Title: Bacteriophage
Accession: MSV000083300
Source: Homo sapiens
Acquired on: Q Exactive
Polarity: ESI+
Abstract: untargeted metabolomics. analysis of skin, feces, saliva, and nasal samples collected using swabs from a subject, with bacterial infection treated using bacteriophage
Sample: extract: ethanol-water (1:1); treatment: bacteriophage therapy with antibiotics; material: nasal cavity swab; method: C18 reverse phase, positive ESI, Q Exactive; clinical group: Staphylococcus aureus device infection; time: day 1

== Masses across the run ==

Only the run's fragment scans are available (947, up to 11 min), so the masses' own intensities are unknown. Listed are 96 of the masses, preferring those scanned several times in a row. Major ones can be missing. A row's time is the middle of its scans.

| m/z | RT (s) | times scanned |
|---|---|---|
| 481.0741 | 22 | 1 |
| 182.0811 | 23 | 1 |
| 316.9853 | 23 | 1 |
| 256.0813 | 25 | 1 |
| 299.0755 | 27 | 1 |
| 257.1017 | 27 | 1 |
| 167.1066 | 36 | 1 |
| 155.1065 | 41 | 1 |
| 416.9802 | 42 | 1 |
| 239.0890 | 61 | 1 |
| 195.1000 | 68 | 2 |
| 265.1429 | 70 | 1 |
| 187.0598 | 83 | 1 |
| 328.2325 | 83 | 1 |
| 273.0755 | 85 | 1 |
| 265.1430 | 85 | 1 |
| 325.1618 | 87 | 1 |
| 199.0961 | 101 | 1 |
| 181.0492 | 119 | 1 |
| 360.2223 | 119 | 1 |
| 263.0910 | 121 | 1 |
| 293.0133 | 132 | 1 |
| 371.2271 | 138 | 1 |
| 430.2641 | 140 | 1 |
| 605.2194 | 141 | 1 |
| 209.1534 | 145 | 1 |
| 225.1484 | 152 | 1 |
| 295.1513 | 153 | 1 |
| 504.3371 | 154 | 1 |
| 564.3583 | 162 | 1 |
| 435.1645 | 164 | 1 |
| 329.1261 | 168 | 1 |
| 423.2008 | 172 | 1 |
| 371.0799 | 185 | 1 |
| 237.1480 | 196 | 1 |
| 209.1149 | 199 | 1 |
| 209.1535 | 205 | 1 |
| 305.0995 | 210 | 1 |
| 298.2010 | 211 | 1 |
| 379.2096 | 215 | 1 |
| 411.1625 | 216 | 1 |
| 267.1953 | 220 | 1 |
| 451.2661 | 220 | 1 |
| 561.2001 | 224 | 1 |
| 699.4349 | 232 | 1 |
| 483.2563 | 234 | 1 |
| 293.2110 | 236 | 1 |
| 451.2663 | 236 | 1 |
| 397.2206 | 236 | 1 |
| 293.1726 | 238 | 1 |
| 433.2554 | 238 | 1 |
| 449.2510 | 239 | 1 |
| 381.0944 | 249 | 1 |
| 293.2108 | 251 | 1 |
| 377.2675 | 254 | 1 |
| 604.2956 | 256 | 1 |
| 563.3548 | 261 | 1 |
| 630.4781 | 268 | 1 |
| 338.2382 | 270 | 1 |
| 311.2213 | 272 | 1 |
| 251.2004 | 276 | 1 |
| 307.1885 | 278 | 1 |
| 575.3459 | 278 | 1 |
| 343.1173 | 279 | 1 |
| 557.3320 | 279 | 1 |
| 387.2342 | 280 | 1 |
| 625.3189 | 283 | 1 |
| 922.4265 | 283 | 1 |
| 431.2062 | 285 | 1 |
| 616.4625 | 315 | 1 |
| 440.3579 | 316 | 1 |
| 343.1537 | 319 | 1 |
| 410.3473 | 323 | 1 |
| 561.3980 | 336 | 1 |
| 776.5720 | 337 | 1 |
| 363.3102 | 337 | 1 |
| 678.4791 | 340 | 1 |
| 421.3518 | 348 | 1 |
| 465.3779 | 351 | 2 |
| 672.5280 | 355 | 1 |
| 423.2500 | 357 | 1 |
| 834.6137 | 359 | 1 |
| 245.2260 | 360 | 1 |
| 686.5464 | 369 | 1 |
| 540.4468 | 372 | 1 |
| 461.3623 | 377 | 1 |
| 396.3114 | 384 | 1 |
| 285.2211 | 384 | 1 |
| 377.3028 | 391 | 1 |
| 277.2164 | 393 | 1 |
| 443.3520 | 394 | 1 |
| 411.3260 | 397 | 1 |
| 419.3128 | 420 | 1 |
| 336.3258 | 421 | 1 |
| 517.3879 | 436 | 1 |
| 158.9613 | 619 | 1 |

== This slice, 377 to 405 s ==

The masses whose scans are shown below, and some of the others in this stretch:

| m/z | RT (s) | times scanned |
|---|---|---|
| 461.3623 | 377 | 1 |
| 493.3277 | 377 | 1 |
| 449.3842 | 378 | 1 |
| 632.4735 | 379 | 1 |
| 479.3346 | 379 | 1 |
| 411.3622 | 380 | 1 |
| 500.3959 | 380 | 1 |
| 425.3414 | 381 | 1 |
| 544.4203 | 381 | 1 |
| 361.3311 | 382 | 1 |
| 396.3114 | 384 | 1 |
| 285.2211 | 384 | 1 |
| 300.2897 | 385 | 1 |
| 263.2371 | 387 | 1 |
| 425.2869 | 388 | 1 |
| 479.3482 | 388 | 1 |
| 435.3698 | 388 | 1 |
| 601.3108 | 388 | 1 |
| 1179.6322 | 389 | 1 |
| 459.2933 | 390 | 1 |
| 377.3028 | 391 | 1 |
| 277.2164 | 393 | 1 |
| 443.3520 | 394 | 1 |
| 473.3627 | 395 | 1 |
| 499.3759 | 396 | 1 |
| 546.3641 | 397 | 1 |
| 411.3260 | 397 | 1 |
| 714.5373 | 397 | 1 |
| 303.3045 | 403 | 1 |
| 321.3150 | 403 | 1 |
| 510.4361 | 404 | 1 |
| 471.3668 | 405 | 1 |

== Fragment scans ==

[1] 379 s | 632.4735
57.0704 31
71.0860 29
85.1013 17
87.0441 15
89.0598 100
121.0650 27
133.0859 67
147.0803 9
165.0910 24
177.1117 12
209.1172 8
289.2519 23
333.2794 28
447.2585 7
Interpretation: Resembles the [M+NH4]+ spectrum of Nonoxynol-9 (CCCCCCCCCc1ccc(OCCOCCOCCOCCOCCOCCOCCOCCOCCO)cc1, m/z 634.4525); the precursor differs by +CH2 -O. Formula C34H62O9, [M+NH4]+. Treat the relationship as a lead only.
Assigned peaks:
  57.0704: C4H9+
  71.0860: C5H11+
  85.1013: C6H13+
  87.0441: C4H7O2+
  121.0650: C8H9O+
  147.0803: C10H11O+
  165.0910: C10H13O2+
  209.1172: C12H17O3+
  289.2519: C20H33O+
  333.2794: C22H37O2+

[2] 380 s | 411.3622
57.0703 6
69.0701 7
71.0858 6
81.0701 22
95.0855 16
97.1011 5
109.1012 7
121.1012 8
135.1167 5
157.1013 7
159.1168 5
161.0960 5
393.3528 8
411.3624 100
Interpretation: The ion is C29H47O+. (p = 0.98).
Assigned peaks:
  57.0703: C4H9+
  69.0701: C5H9+
  71.0858: C5H11+
  81.0701: C6H9+
  95.0855: C7H11+
  97.1011: C7H13+
  109.1012: C8H13+
  121.1012: C9H13+
  135.1167: C10H15+
  157.1013: C12H13+
  159.1168: C12H15+
  161.0960: C11H13O+
  411.3624: C29H47O+ (precursor)
Ranked candidates:
  C=C1CCC(O)CC1=CC=C1CCCC2(C)C1CCC2C(C)C=CC(C)C(C)(C)C as [M+H]+ (7%)
  6alpha-hydroxystigmast-4-en-3-one, CCC(CCC(C)C1CCC2C3CC(O)C4=CC(=O)CCC4(C)C3CCC12C)C(C)C as [M+H-H2O]+ (5%)
  C=C1CCC(O)CC1=CC=C1CCCC2(C)C1CCC2C(C)(C)C=CC(C)C(C)C as [M+H]+ (4%)
  C=C1CCC(O)CC1=CC=C1CCCC2(C)C1CCC2C(C)C=CC(CC)C(C)C as [M+H]+ (4%)
  none of these (80%)

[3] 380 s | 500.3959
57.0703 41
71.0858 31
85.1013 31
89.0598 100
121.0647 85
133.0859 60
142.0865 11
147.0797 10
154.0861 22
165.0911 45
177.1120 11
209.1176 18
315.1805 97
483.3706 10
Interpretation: The ion is C28H54NO6+. (p = 0.96). Class: Benzene and substituted derivatives.
Assigned peaks:
  57.0703: C4H9+
  71.0858: C5H11+
  85.1013: C6H13+
  121.0647: C8H9O+
  147.0797: C10H11O+
  154.0861: C8H12NO2+
  165.0911: C10H13O2+
  209.1176: C12H17O3+
  315.1805: C16H27O6+

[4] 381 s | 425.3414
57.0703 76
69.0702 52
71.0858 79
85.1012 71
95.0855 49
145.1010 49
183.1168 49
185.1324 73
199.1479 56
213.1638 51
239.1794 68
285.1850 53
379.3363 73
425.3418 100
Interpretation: The ion is C29H45O2+. (p = 0.93).
Assigned peaks:
  57.0703: C4H9+
  69.0702: C5H9+
  71.0858: C5H11+
  85.1012: C6H13+
  95.0855: C7H11+
  145.1010: C11H13+
  183.1168: C14H15+
  185.1324: C14H17+
  199.1479: C15H19+
  213.1638: C16H21+
  239.1794: C18H23+
  285.1850: C19H25O2+
  379.3363: C28H43+
  425.3418: C29H45O2+ (precursor)

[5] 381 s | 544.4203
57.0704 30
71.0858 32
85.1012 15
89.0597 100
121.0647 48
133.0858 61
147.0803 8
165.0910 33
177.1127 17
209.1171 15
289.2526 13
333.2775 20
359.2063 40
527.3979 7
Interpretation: Likely formula C30H54O7 ([M+NH4]+, ion C30H58NO7+). (p = 0.99). Class: Benzene and substituted derivatives.
Assigned peaks:
  57.0704: C4H9+
  71.0858: C5H11+
  85.1012: C6H13+
  121.0647: C8H9O+
  147.0803: C10H11O+
  165.0910: C10H13O2+
  209.1171: C12H17O3+
  289.2526: C20H33O+
  359.2063: C18H31O7+

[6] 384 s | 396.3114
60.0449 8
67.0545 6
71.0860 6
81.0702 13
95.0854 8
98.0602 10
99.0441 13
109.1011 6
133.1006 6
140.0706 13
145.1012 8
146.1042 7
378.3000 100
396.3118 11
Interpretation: The ion is C23H42NO4+. (p = 0.97).
Assigned peaks:
  60.0449: C2H6NO+
  67.0545: C5H7+
  71.0860: C5H11+
  81.0702: C6H9+
  95.0854: C7H11+
  98.0602: C5H8NO+
  99.0441: C5H7O2+
  109.1011: C8H13+
  133.1006: C10H13+
  140.0706: C7H10NO2+
  145.1012: C11H13+
  378.3000: C23H40NO3+
  396.3118: C23H42NO4+ (precursor)

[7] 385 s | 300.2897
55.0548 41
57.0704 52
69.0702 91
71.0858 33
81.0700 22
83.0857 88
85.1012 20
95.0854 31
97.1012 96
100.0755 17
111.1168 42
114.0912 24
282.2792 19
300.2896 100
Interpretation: The ion is C18H38NO2+. (p = 1.00). Class: Fatty Acyls.
Assigned peaks:
  55.0548: C4H7+
  57.0704: C4H9+
  69.0702: C5H9+
  71.0858: C5H11+
  81.0700: C6H9+
  83.0857: C6H11+
  85.1012: C6H13+
  95.0854: C7H11+
  97.1012: C7H13+
  100.0755: C5H10NO+
  111.1168: C8H15+
  114.0912: C6H12NO+
  282.2792: C18H36NO+
  300.2896: C18H38NO2+ (precursor)

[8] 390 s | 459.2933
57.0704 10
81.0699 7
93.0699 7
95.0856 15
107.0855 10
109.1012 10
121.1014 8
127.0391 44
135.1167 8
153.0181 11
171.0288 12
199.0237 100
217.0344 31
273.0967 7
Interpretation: Likely formula C24H42O8 ([M+H]+, ion C24H43O8+). (p = 0.92).
Assigned peaks:
  57.0704: C4H9+
  81.0699: C6H9+
  93.0699: C7H9+
  95.0856: C7H11+
  107.0855: C8H11+
  109.1012: C8H13+
  121.1014: C9H13+
  127.0391: C6H7O3+
  135.1167: C10H15+
  153.0181: C7H5O4+
  171.0288: C7H7O5+
  199.0237: C8H7O6+
  217.0344: C8H9O7+
  273.0967: C12H17O7+
Ranked candidates for C24H42O8 [M+H]+:
  tetrabutyl butane-1,2,3,4-tetracarboxylate, CCCCOC(=O)CC(C(=O)OCCCC)C(CC(=O)OCCCC)C(=O)OCCCC (5%)
  tetrakis(2-methylpropyl) butane-1,2,3,4-tetracarboxylate, CC(C)COC(=O)CC(C(=O)OCC(C)C)C(CC(=O)OCC(C)C)C(=O)OCC(C)C (5%)
  none of these (90%)

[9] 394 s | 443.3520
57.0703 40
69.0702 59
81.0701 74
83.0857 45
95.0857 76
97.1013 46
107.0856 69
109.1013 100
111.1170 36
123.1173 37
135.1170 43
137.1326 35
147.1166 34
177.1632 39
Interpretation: The ion is C29H47O3+. (p = 1.00).
Assigned peaks:
  57.0703: C4H9+
  69.0702: C5H9+
  81.0701: C6H9+
  83.0857: C6H11+
  95.0857: C7H11+
  97.1013: C7H13+
  107.0856: C8H11+
  109.1013: C8H13+
  111.1170: C8H15+
  123.1173: C9H15+
  135.1170: C10H15+
  137.1326: C10H17+
  147.1166: C11H15+
  177.1632: C13H21+

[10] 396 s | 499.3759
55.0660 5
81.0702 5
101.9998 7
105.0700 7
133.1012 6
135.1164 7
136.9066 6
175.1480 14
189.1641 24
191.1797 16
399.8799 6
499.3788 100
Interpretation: Fragments with one fitting formula: 135.1164 C10H15+, 133.1012 C10H13+, 105.0700 C8H9+, 81.0702 C6H9+. No confident formula. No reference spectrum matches.

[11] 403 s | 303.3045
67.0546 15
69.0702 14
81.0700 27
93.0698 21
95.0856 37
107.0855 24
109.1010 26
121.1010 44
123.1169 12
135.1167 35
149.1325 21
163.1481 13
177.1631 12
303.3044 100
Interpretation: The ion is C22H39+. (p = 0.98).
Assigned peaks:
  67.0546: C5H7+
  69.0702: C5H9+
  81.0700: C6H9+
  93.0698: C7H9+
  95.0856: C7H11+
  107.0855: C8H11+
  109.1010: C8H13+
  121.1010: C9H13+
  123.1169: C9H15+
  135.1167: C10H15+
  149.1325: C11H17+
  163.1481: C12H19+
  177.1631: C13H21+
  303.3044: C22H39+ (precursor)

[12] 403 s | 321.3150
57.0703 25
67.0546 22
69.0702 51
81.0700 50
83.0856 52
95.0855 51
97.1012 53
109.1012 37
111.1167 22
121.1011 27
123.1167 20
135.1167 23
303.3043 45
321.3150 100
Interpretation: The ion is C22H41O+. (p = 1.00). Class: Fatty Acyls.
Assigned peaks:
  57.0703: C4H9+
  67.0546: C5H7+
  69.0702: C5H9+
  81.0700: C6H9+
  83.0856: C6H11+
  95.0855: C7H11+
  97.1012: C7H13+
  109.1012: C8H13+
  111.1167: C8H15+
  121.1011: C9H13+
  123.1167: C9H15+
  135.1167: C10H15+
  303.3043: C22H39+
  321.3150: C22H41O+ (precursor)

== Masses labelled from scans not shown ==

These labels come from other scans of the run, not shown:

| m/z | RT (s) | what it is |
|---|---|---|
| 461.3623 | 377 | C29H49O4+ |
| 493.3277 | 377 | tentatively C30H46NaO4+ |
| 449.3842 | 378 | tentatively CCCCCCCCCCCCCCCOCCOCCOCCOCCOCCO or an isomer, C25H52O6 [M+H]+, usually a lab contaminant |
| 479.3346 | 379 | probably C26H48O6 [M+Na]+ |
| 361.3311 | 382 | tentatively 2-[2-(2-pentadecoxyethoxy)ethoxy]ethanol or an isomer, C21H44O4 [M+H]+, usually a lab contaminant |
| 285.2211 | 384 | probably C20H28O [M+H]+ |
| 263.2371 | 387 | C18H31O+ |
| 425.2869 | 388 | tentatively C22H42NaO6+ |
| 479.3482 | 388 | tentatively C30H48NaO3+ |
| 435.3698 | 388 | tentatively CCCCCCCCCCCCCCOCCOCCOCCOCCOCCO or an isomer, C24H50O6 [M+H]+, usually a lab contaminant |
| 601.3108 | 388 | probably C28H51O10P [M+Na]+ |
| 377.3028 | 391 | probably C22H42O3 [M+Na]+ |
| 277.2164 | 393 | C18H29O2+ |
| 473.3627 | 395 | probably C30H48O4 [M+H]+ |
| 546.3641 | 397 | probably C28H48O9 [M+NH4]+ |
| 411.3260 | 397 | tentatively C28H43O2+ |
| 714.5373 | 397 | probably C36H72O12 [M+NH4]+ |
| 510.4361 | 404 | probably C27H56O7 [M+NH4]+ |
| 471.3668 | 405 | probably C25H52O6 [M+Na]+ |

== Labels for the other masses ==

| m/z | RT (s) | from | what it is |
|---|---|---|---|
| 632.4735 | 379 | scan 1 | probably C34H62O9 [M+NH4]+ |
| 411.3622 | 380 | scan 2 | C29H47O+ |
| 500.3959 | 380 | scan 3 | C28H54NO6+ |
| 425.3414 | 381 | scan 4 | C29H45O2+ |
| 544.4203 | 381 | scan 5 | probably C30H54O7 [M+NH4]+ |
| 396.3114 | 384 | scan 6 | C23H42NO4+ |
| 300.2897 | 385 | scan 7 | C18H38NO2+ |
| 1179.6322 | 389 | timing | probably [2M+Na]+ of the molecule that gives 601.3108 (C28H51O10P) |
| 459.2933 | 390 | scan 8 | probably C24H42O8 [M+H]+ |
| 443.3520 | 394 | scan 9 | C29H47O3+ |
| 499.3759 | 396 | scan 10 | not assigned |
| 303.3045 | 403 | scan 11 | C22H39+ |
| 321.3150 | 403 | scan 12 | C22H41O+ |

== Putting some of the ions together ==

- At 388 s, 2 masses probably come from one molecule, C28H51O10P: 601.3108 [M+Na]+ and 1179.6322 [2M+Na]+.